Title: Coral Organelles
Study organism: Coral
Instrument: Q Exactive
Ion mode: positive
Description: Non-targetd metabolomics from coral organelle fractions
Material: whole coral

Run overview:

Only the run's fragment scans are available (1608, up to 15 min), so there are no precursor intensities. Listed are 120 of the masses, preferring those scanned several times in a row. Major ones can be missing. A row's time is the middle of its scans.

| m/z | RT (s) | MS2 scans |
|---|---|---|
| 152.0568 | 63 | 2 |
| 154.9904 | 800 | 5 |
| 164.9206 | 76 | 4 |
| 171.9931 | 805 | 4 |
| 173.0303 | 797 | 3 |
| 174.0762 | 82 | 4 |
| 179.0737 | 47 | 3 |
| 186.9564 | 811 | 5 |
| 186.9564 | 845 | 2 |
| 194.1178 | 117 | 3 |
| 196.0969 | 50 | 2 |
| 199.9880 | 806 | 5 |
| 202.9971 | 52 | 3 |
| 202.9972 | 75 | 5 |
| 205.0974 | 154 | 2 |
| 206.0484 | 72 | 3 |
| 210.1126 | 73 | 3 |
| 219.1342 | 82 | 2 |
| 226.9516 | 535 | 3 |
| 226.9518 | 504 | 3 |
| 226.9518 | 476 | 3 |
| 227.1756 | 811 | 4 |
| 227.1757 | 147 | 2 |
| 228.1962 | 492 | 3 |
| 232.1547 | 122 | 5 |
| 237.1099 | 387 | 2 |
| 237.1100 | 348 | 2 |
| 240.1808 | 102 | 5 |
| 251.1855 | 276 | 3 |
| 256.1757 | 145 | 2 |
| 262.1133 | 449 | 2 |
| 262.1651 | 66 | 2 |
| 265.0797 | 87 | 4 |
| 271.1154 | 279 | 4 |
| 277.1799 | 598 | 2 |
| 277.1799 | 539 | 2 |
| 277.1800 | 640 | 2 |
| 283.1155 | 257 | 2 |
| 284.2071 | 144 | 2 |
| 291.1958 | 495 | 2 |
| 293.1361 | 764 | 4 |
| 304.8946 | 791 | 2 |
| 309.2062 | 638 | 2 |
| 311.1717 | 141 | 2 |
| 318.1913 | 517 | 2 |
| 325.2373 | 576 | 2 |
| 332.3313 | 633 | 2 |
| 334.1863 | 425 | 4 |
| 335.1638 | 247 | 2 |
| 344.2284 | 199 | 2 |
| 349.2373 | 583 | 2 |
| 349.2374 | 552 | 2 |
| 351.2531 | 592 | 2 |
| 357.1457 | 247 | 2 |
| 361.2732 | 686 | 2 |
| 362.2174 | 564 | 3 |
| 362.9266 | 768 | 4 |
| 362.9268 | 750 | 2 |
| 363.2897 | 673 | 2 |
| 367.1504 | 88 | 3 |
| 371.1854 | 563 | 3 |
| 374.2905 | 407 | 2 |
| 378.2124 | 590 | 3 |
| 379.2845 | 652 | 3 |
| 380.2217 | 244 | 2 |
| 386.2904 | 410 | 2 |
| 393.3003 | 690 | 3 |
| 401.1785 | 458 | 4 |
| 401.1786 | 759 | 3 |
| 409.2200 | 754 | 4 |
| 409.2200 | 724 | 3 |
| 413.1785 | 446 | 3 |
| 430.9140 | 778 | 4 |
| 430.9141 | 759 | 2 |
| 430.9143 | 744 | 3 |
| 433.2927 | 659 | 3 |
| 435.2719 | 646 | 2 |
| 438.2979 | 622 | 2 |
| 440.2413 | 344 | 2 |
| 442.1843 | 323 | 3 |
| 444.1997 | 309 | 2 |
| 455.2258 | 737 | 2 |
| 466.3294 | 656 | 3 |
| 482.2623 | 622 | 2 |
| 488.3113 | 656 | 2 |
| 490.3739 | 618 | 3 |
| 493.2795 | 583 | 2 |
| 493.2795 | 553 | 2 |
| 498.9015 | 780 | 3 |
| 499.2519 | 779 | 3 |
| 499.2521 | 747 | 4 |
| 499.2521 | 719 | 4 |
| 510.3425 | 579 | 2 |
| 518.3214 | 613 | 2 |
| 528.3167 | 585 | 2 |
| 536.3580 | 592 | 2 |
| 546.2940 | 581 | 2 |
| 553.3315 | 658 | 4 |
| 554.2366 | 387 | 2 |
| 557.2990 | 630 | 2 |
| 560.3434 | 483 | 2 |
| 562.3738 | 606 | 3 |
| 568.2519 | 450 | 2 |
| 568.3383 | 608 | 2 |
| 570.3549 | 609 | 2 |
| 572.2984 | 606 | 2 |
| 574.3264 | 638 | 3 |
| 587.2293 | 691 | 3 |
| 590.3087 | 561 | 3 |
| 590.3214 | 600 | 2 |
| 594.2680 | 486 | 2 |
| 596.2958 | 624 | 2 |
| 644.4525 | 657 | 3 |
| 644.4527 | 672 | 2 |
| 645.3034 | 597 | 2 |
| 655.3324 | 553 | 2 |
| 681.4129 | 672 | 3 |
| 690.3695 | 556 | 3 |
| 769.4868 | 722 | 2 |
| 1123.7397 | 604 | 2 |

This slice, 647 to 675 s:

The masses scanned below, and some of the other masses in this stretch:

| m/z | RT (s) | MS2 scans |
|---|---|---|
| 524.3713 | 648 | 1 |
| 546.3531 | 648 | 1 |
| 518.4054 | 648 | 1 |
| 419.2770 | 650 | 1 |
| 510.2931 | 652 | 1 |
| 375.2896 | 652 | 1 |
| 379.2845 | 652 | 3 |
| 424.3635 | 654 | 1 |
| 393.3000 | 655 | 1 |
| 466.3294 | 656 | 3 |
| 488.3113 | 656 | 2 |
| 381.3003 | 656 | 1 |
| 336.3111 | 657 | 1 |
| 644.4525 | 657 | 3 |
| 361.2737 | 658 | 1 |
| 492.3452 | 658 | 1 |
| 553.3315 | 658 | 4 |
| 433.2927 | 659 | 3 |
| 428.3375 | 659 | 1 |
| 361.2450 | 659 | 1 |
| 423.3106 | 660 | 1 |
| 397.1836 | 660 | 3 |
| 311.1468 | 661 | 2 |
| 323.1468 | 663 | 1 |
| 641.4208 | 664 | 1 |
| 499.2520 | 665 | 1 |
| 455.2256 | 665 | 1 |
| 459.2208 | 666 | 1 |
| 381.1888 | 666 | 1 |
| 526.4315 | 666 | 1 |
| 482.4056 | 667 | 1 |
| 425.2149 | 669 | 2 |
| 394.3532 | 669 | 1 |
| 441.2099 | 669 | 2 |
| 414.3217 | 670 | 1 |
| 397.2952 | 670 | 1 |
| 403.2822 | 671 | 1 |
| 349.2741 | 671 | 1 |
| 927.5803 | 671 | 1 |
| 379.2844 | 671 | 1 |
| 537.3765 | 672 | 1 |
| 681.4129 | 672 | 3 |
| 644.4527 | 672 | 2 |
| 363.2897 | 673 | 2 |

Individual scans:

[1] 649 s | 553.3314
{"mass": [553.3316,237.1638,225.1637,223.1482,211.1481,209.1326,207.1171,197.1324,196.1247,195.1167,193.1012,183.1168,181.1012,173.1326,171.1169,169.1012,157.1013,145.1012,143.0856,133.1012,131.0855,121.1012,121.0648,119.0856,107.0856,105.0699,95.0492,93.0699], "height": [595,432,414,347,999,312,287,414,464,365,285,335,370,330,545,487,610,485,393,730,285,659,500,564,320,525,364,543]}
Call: Candidate ion formulas, none certain: C37H45O4+ 0.67. Top candidate: [M+H]+ of C37H44O4. Under C37H45O4+: assigned product ions: 237.1638 C18H21+, 225.1637 C17H21+, 223.1482 C17H19+, 211.1481 C16H19+, 209.1326 C16H17+, 207.1171 C16H15+, 197.1324 C15H17+, 195.1167 C15H15+, 193.1012 C15H13+, 183.1168 C14H15+, 181.1012 C14H13+, 173.1326 C13H17+, 171.1169 C13H15+, 169.1012 C13H13+, 157.1013 C12H13+, 145.1012 C11H13+, 143.0856 C11H11+, 133.1012 C10H13+, 131.0855 C10H11+, 121.1012 C9H13+, 121.0648 C8H9O+, 119.0856 C9H11+, 107.0856 C8H11+, 105.0699 C8H9+, 95.0492 C6H7O+, 93.0699 C7H9+.

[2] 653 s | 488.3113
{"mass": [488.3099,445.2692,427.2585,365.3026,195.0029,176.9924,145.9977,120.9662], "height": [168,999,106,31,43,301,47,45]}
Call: Likely the lipid LPE O-18:1 (C23H48NO6P, [M+Na]+). Estimated probability 0.72.
Fragment ions:
488.3099 precursor
445.2692 C21H43NaO6P+ loss of C2H5N
427.2585 C21H41NaO5P+ loss of C2H7NO
195.0029 C3H9NaO6P+
176.9924 C3H7NaO5P+
145.9977 C2H6NNaO3P+

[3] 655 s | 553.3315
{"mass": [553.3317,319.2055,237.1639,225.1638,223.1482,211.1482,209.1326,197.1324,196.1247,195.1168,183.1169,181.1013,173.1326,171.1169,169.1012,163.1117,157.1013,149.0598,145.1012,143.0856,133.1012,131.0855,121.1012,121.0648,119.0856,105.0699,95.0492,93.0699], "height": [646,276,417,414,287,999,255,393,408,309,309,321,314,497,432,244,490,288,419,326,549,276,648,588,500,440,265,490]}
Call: Candidate ion formulas, none certain: C37H45O4+ 0.66. Top candidate: [M+H]+ of C37H44O4. Under C37H45O4+: fragment formulas: 319.2055 C23H27O+, 237.1639 C18H21+, 225.1638 C17H21+, 223.1482 C17H19+, 211.1482 C16H19+, 209.1326 C16H17+, 197.1324 C15H17+, 195.1168 C15H15+, 183.1169 C14H15+, 181.1013 C14H13+, 173.1326 C13H17+, 171.1169 C13H15+, 169.1012 C13H13+, 163.1117 C11H15O+, 157.1013 C12H13+, 149.0598 C9H9O2+, 145.1012 C11H13+, 143.0856 C11H11+, 133.1012 C10H13+, 131.0855 C10H11+, 121.1012 C9H13+, 121.0648 C8H9O+, 119.0856 C9H11+, 105.0699 C8H9+, 95.0492 C6H7O+, 93.0699 C7H9+.

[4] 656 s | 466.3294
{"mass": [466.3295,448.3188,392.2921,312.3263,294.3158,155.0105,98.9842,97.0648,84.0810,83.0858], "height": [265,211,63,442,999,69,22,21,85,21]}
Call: Elutes with scan 2, and the two masses fit one molecule, C23H48NO6P, as [M+Na]+ there and [M+H]+ here. That would make the ion C23H49NO6P+.
Fragment ions:
466.3295 precursor
448.3188 C23H47NO5P+ loss of H2O
392.2921 C20H43NO4P+ loss of C3H6O2
312.3263 C20H42NO+
294.3158 C20H40N+
155.0105 C3H8O5P+
84.0810 C5H10N+

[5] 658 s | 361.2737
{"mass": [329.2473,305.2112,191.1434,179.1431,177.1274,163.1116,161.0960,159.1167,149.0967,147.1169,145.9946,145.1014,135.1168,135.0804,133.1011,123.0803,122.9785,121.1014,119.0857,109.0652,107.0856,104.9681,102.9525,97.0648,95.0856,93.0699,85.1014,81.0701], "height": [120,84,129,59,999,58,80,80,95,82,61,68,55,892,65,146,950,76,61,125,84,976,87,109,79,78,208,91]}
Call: Tentative composition C23H37O3+. This ion alone may not settle the call. Estimated probability 0.63.
Fragment ions:
329.2473 C22H33O2+ loss of CH4O
305.2112 C19H29O3+ loss of C4H8
191.1434 C13H19O+
179.1431 C12H19O+
177.1274 C12H17O+
163.1116 C11H15O+
161.0960 C11H13O+
159.1167 C12H15+
149.0967 C10H13O+
147.1169 C11H15+
145.1014 C11H13+
135.1168 C10H15+
135.0804 C9H11O+
133.1011 C10H13+
123.0803 C8H11O+
121.1014 C9H13+
119.0857 C9H11+
109.0652 C7H9O+
107.0856 C8H11+
97.0648 C6H9O+
95.0856 C7H11+
93.0699 C7H9+
85.1014 C6H13+
81.0701 C6H9+

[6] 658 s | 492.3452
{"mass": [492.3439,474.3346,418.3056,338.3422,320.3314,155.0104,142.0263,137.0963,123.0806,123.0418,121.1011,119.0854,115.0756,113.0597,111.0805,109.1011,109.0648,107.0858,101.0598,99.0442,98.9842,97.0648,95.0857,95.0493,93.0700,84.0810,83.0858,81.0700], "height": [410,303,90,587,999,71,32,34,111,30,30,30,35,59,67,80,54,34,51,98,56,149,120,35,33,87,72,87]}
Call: Likely the lipid LPE O-20:2 (C25H50NO6P, [M+H]+). Estimated probability 0.89.
Fragment ions:
492.3439 precursor
474.3346 C25H49NO5P+ loss of H2O
338.3422 C22H44NO+
320.3314 C22H42N+
155.0104 C3H8O5P+
123.0806 C8H11O+
113.0597 C6H9O2+
111.0805 C7H11O+
109.1011 C8H13+
109.0648 C7H9O+
101.0598 C5H9O2+
99.0442 C5H7O2+
98.9842 H4O4P+
97.0648 C6H9O+
95.0857 C7H11+
84.0810 C5H10N+
83.0858 C6H11+
81.0700 C6H9+

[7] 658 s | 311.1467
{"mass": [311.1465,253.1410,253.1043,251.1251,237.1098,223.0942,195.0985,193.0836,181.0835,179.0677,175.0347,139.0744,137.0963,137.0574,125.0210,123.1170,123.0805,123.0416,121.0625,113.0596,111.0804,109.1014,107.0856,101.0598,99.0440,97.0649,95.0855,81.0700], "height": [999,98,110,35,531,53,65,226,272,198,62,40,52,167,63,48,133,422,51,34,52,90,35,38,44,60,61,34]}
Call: Ion C14H24NaO6+, likely [M+Na]+ of C14H24O6; structure open. Estimated probability 0.85.
Fragment ions:
311.1465 precursor
253.1410 C12H22NaO4+ loss of C2H2O2
253.1043 C11H18NaO5+ loss of C3H6O
251.1251 C12H20NaO4+ loss of C2H4O2
237.1098 C11H18NaO4+ loss of C3H6O2
223.0942 C10H16NaO4+ loss of C4H8O2
195.0985 C9H16NaO3+
193.0836 C9H14NaO3+
181.0835 C8H14NaO3+
179.0677 C8H12NaO3+
139.0744 C8H11O2+
137.0963 C9H13O+
137.0574 C6H10NaO2+
125.0210 C4H6NaO3+
123.1170 C9H15+
123.0805 C8H11O+
123.0416 C5H8NaO2+
121.0625 C6H10NaO+
113.0596 C6H9O2+
111.0804 C7H11O+
109.1014 C8H13+
107.0856 C8H11+
101.0598 C5H9O2+
99.0440 C5H7O2+
97.0649 C6H9O+
95.0855 C7H11+
81.0700 C6H9+

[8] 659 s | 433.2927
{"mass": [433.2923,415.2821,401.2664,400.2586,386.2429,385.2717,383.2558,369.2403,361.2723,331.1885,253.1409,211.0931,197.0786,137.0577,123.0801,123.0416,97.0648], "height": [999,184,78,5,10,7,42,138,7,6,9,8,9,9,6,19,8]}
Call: Tentative composition C24H42NaO5+. A better scan would help confirm this. Estimated probability 0.73.
Fragment ions:
433.2923 precursor
415.2821 C24H40NaO4+ loss of H2O
401.2664 C23H38NaO4+ loss of CH4O
253.1409 C12H22NaO4+
197.0786 C8H14NaO4+
137.0577 C6H10NaO2+
123.0416 C5H8NaO2+
97.0648 C6H9O+

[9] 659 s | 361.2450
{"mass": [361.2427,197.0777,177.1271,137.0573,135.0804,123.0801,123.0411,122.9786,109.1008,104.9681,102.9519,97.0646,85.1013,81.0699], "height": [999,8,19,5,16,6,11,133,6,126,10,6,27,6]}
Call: By mass alone: 135.0804 C9H11O+, 85.1013 C6H13+.

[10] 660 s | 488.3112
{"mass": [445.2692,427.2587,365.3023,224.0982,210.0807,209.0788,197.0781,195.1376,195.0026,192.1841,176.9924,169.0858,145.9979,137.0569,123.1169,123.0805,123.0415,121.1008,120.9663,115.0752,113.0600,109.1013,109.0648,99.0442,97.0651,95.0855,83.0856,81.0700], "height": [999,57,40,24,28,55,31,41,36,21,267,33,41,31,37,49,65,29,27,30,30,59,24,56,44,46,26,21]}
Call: A weak lead: LPE O-18:1, C23H48NO6P, [M+Na]+. Estimated probability 0.68.
Fragment ions:
445.2692 C21H43NaO6P+ loss of C2H5N
427.2587 C21H41NaO5P+ loss of C2H7NO
195.1376 C12H19O2+
176.9924 C3H7NaO5P+
145.9979 C2H6NNaO3P+
123.0805 C8H11O+
123.0415 C5H8NaO2+
109.1013 C8H13+
99.0442 C5H7O2+
97.0651 C6H9O+
95.0855 C7H11+

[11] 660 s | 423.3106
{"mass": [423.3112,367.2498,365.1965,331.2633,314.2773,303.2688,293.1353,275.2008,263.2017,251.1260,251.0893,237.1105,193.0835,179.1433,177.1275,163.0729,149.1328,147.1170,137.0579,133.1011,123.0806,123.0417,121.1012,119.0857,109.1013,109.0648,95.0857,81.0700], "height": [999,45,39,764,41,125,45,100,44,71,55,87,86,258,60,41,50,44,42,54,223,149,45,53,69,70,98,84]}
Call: Ion C25H43O5+, likely [M+H]+ of C25H42O5; structure open. Estimated probability 0.78.
Fragment ions:
423.3112 precursor
331.2633 C22H35O2+ loss of C3H8O3
303.2688 C21H35O+
275.2008 C18H27O2+
263.2017 C17H27O2+
179.1433 C12H19O+
177.1275 C12H17O+
149.1328 C11H17+
147.1170 C11H15+
133.1011 C10H13+
123.0806 C8H11O+
121.1012 C9H13+
119.0857 C9H11+
109.1013 C8H13+
109.0648 C7H9O+
95.0857 C7H11+
81.0700 C6H9+
Structure candidates for C25H42O5 [M+H]+, most likely first:
CCCCCc1oc(C=CCCCCCCCCC(=O)OCC(O)CO)c(C)c1C (in silico), p=16%
other, p=84%

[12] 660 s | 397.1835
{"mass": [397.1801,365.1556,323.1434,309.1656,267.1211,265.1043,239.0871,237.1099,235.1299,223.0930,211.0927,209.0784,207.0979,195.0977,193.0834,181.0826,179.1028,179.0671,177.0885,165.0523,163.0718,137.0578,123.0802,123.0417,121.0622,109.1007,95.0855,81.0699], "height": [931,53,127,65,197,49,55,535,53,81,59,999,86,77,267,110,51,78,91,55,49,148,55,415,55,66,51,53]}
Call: By mass alone: 123.0802 C8H11O+, 109.1007 C8H13+, 95.0855 C7H11+, 81.0699 C6H9+.

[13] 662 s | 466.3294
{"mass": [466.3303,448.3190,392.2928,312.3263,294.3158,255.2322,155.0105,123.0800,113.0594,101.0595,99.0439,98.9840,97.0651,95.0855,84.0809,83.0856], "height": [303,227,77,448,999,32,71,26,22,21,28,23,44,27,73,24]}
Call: Comes out with scan 2, and together they fit one molecule, C23H48NO6P, as [M+Na]+ there and [M+H]+ here. So this ion is probably C23H49NO6P+.
Fragment ions:
466.3303 precursor
448.3190 C23H47NO5P+ loss of H2O
392.2928 C20H43NO4P+ loss of C3H6O2
312.3263 C20H42NO+
294.3158 C20H40N+
155.0105 C3H8O5P+
97.0651 C6H9O+
84.0809 C5H10N+

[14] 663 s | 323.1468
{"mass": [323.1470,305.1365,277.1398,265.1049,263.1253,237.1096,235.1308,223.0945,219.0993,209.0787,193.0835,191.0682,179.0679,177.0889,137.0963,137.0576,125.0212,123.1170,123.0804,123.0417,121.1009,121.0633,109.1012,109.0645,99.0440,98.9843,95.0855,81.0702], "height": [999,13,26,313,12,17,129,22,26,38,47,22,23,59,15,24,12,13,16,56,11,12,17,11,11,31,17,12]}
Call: Ion C15H24NaO6+, likely [M+Na]+ of C15H24O6; structure open. Estimated probability 0.88.
Fragment ions:
323.1470 precursor
305.1365 C15H22NaO5+ loss of H2O
265.1049 C12H18NaO5+ loss of C3H6O
237.1096 C11H18NaO4+ loss of C4H6O2
235.1308 C12H20NaO3+ loss of C3H4O3
223.0945 C10H16NaO4+
219.0993 C11H16NaO3+
209.0787 C9H14NaO4+
193.0835 C9H14NaO3+
191.0682 C9H12NaO3+
179.0679 C8H12NaO3+
177.0889 C9H14NaO2+
137.0963 C9H13O+
137.0576 C6H10NaO2+
123.1170 C9H15+
123.0804 C8H11O+
123.0417 C5H8NaO2+
109.1012 C8H13+
95.0855 C7H11+

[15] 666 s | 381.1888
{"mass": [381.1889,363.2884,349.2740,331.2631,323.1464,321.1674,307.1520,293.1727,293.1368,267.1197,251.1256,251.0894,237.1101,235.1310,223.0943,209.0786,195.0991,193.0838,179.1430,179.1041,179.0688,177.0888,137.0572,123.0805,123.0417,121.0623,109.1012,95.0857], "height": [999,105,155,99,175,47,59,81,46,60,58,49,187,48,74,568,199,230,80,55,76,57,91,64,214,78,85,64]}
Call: Ion C18H30NaO7+, likely [M+Na]+ of C18H30O7; structure open. Estimated probability 0.93.
Fragment ions:
381.1889 precursor
323.1464 C15H24NaO6+ loss of C3H6O
321.1674 C16H26NaO5+ loss of C2H4O2
307.1520 C15H24NaO5+ loss of C3H6O2
293.1727 C15H26NaO4+ loss of C3H4O3
293.1368 C14H22NaO5+ loss of C4H8O2
267.1197 C12H20NaO5+
251.1256 C12H20NaO4+
251.0894 C11H16NaO5+
237.1101 C11H18NaO4+
235.1310 C12H20NaO3+
223.0943 C10H16NaO4+
209.0786 C9H14NaO4+
195.0991 C9H16NaO3+
193.0838 C9H14NaO3+
179.1430 C12H19O+
179.1041 C9H16NaO2+
179.0688 C8H12NaO3+
177.0888 C9H14NaO2+
137.0572 C6H10NaO2+
123.0805 C8H11O+
123.0417 C5H8NaO2+
121.0623 C6H10NaO+
109.1012 C8H13+
95.0857 C7H11+

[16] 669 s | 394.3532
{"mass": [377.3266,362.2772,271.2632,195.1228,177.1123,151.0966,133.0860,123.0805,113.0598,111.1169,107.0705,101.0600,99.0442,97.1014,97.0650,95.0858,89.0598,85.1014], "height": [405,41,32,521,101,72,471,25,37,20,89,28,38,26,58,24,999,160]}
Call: Ion C21H48NO5+, likely [M+NH4]+ of C21H44O5; structure open. Estimated probability 0.93. Likely class: Organooxygen compounds.
Fragment ions:
377.3266 C21H45O5+ loss of NH3
195.1228 C8H19O5+
151.0966 C6H15O4+
107.0705 C4H11O3+
97.0650 C6H9O+
85.1014 C6H13+
Structure candidates for C21H44O5 [M+NH4]+, most likely first:
2-[2-[2-(2-tridecoxyethoxy)ethoxy]ethoxy]ethanol, CCCCCCCCCCCCCOCCOCCOCCOCCO, p=13%
2-[2-[2-(2-tridecan-7-yloxyethoxy)ethoxy]ethoxy]ethanol, CCCCCCC(CCCCCC)OCCOCCOCCOCCO, p=6%
CCCCCCCCCCCC(C)OCCOCCOCCOCCO (in silico), p=4%
other, p=77%

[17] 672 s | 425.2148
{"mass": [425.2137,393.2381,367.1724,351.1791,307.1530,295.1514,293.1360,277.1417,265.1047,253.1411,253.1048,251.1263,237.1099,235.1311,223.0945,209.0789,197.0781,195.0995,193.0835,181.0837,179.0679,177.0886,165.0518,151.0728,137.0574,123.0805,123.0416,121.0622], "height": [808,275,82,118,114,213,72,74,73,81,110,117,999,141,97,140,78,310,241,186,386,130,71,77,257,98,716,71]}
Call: Ion C20H34NaO8+, likely [M+Na]+ of C20H34O8; structure open. Estimated probability 0.92.
Fragment ions:
425.2137 precursor
367.1724 C17H28NaO7+ loss of C3H6O
295.1514 C14H24NaO5+
293.1360 C14H22NaO5+
277.1417 C14H22NaO4+
265.1047 C12H18NaO5+
253.1411 C12H22NaO4+
253.1048 C11H18NaO5+
251.1263 C12H20NaO4+
237.1099 C11H18NaO4+
235.1311 C12H20NaO3+
223.0945 C10H16NaO4+
209.0789 C9H14NaO4+
197.0781 C8H14NaO4+
195.0995 C9H16NaO3+
193.0835 C9H14NaO3+
181.0837 C8H14NaO3+
179.0679 C8H12NaO3+
177.0886 C9H14NaO2+
165.0518 C7H10NaO3+
151.0728 C7H12NaO2+
137.0574 C6H10NaO2+
123.0805 C8H11O+
123.0416 C5H8NaO2+
121.0622 C6H10NaO+

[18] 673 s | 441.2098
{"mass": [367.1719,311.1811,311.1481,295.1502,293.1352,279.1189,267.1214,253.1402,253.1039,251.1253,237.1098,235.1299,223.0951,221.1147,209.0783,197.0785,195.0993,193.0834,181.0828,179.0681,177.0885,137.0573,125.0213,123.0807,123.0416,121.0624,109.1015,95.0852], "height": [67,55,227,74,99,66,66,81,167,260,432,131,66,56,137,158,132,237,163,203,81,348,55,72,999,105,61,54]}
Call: Ion C20H34NaO9+, likely [M+Na]+ of C20H34O9; structure open. Estimated probability 0.87.
Fragment ions:
367.1719 C17H28NaO7+ loss of C3H6O2
311.1481 C16H23O6+
293.1352 C14H22NaO5+
267.1214 C12H20NaO5+
253.1402 C12H22NaO4+
253.1039 C11H18NaO5+
251.1253 C12H20NaO4+
237.1098 C11H18NaO4+
235.1299 C12H20NaO3+
223.0951 C10H16NaO4+
221.1147 C11H18NaO3+
209.0783 C9H14NaO4+
197.0785 C8H14NaO4+
195.0993 C9H16NaO3+
193.0834 C9H14NaO3+
181.0828 C8H14NaO3+
179.0681 C8H12NaO3+
177.0885 C9H14NaO2+
137.0573 C6H10NaO2+
125.0213 C4H6NaO3+
123.0807 C8H11O+
123.0416 C5H8NaO2+
121.0624 C6H10NaO+
109.1015 C8H13+
95.0852 C7H11+

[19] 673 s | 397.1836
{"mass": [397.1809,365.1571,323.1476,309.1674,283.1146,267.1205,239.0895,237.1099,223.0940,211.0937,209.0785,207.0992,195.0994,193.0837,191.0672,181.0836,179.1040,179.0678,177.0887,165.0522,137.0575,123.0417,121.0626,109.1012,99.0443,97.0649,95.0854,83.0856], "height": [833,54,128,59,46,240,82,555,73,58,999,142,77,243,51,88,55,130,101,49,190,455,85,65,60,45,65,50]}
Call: Ion C18H30NaO8+, likely [M+Na]+ of C18H30O8; structure open. Estimated probability 0.91.
Fragment ions:
397.1809 precursor
365.1571 C17H26NaO7+ loss of CH4O
323.1476 C15H24NaO6+ loss of C3H6O2
309.1674 C15H26NaO5+ loss of C3H4O3
283.1146 C12H20NaO6+
267.1205 C12H20NaO5+
239.0895 C10H16NaO5+
237.1099 C11H18NaO4+
223.0940 C10H16NaO4+
211.0937 C9H16NaO4+
209.0785 C9H14NaO4+
207.0992 C10H16NaO3+
195.0994 C9H16NaO3+
193.0837 C9H14NaO3+
191.0672 C9H12NaO3+
181.0836 C8H14NaO3+
179.1040 C9H16NaO2+
179.0678 C8H12NaO3+
177.0887 C9H14NaO2+
165.0522 C7H10NaO3+
137.0575 C6H10NaO2+
123.0417 C5H8NaO2+
121.0626 C6H10NaO+
109.1012 C8H13+
99.0443 C5H7O2+
97.0649 C6H9O+
95.0854 C7H11+
83.0856 C6H11+

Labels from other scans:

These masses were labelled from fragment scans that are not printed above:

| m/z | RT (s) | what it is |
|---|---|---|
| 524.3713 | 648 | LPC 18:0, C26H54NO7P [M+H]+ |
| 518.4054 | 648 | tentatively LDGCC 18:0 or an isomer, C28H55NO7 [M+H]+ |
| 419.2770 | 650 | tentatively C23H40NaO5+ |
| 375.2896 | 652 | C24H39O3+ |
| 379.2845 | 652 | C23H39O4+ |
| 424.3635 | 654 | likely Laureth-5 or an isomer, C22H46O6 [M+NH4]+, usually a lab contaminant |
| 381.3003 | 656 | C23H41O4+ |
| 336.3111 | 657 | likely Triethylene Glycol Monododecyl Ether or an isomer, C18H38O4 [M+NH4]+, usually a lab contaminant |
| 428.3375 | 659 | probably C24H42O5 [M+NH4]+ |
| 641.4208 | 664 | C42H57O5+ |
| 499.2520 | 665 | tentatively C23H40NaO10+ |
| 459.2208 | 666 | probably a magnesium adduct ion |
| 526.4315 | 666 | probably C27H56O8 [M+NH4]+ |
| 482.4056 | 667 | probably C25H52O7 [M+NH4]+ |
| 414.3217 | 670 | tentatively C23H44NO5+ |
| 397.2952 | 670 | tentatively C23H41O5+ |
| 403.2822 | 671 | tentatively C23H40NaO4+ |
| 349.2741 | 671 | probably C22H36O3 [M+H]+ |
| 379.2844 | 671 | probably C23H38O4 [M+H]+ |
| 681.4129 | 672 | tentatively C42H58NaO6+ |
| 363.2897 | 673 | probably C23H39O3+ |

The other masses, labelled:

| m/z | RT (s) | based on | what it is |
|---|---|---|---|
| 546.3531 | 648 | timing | probably [M+Na]+ of the molecule that gives 524.3713 (LPC 18:0) |
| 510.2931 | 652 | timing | probably [M+2Na-H]+ of the molecule that gives 488.3113 (likely LPE O-18:1) |
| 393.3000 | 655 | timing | probably [M+H-H2O]+ of the molecule that gives 428.3375 (C24H42O5) |
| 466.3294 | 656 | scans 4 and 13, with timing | probably [M+H]+ of the molecule that gives 488.3113 (likely LPE O-18:1) |
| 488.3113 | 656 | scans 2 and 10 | likely LPE O-18:1, C23H48NO6P [M+Na]+ |
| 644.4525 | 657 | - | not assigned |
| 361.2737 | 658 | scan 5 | tentatively C23H37O3+ |
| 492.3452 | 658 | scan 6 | likely LPE O-20:2, C25H50NO6P [M+H]+ |
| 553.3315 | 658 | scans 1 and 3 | not assigned |
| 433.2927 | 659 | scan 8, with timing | probably [M+Na]+ of the molecule that gives 428.3375 (C24H42O5) |
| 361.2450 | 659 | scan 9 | not assigned |
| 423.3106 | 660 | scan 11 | probably C25H42O5 [M+H]+ |
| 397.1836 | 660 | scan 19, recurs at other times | probably C18H30O8 [M+Na]+ (perhaps background, or a peak's tail) |
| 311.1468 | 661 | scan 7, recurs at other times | probably C14H24O6 [M+Na]+ (perhaps background, or a peak's tail) |
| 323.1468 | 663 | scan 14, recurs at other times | probably C15H24O6 [M+Na]+ (perhaps background, or a peak's tail) |
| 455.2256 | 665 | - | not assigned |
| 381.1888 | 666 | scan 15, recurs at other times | probably C18H30O7 [M+Na]+ (perhaps background, or a peak's tail) |
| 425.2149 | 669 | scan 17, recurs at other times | probably C20H34O8 [M+Na]+ (perhaps background, or a peak's tail) |
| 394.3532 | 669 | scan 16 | probably C21H44O5 [M+NH4]+ |
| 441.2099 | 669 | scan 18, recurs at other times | probably C20H34O9 [M+Na]+ (perhaps background, or a peak's tail) |
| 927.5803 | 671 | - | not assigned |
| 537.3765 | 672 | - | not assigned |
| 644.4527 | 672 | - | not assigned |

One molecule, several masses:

- At 648 s, 2 masses probably come from one molecule, LPC 18:0 (C26H54NO7P): 524.3713 [M+H]+ and 546.3531 [M+Na]+.
- At 656 s, 3 masses probably come from one molecule, likely LPE O-18:1 (C23H48NO6P): 488.3113 [M+Na]+, 466.3294 [M+H]+ and 510.2931 [M+2Na-H]+.
- At 659 s, 3 masses probably come from one molecule, C24H42O5: 428.3375 [M+NH4]+, 433.2927 [M+Na]+ and 393.3000 [M+H-H2O]+.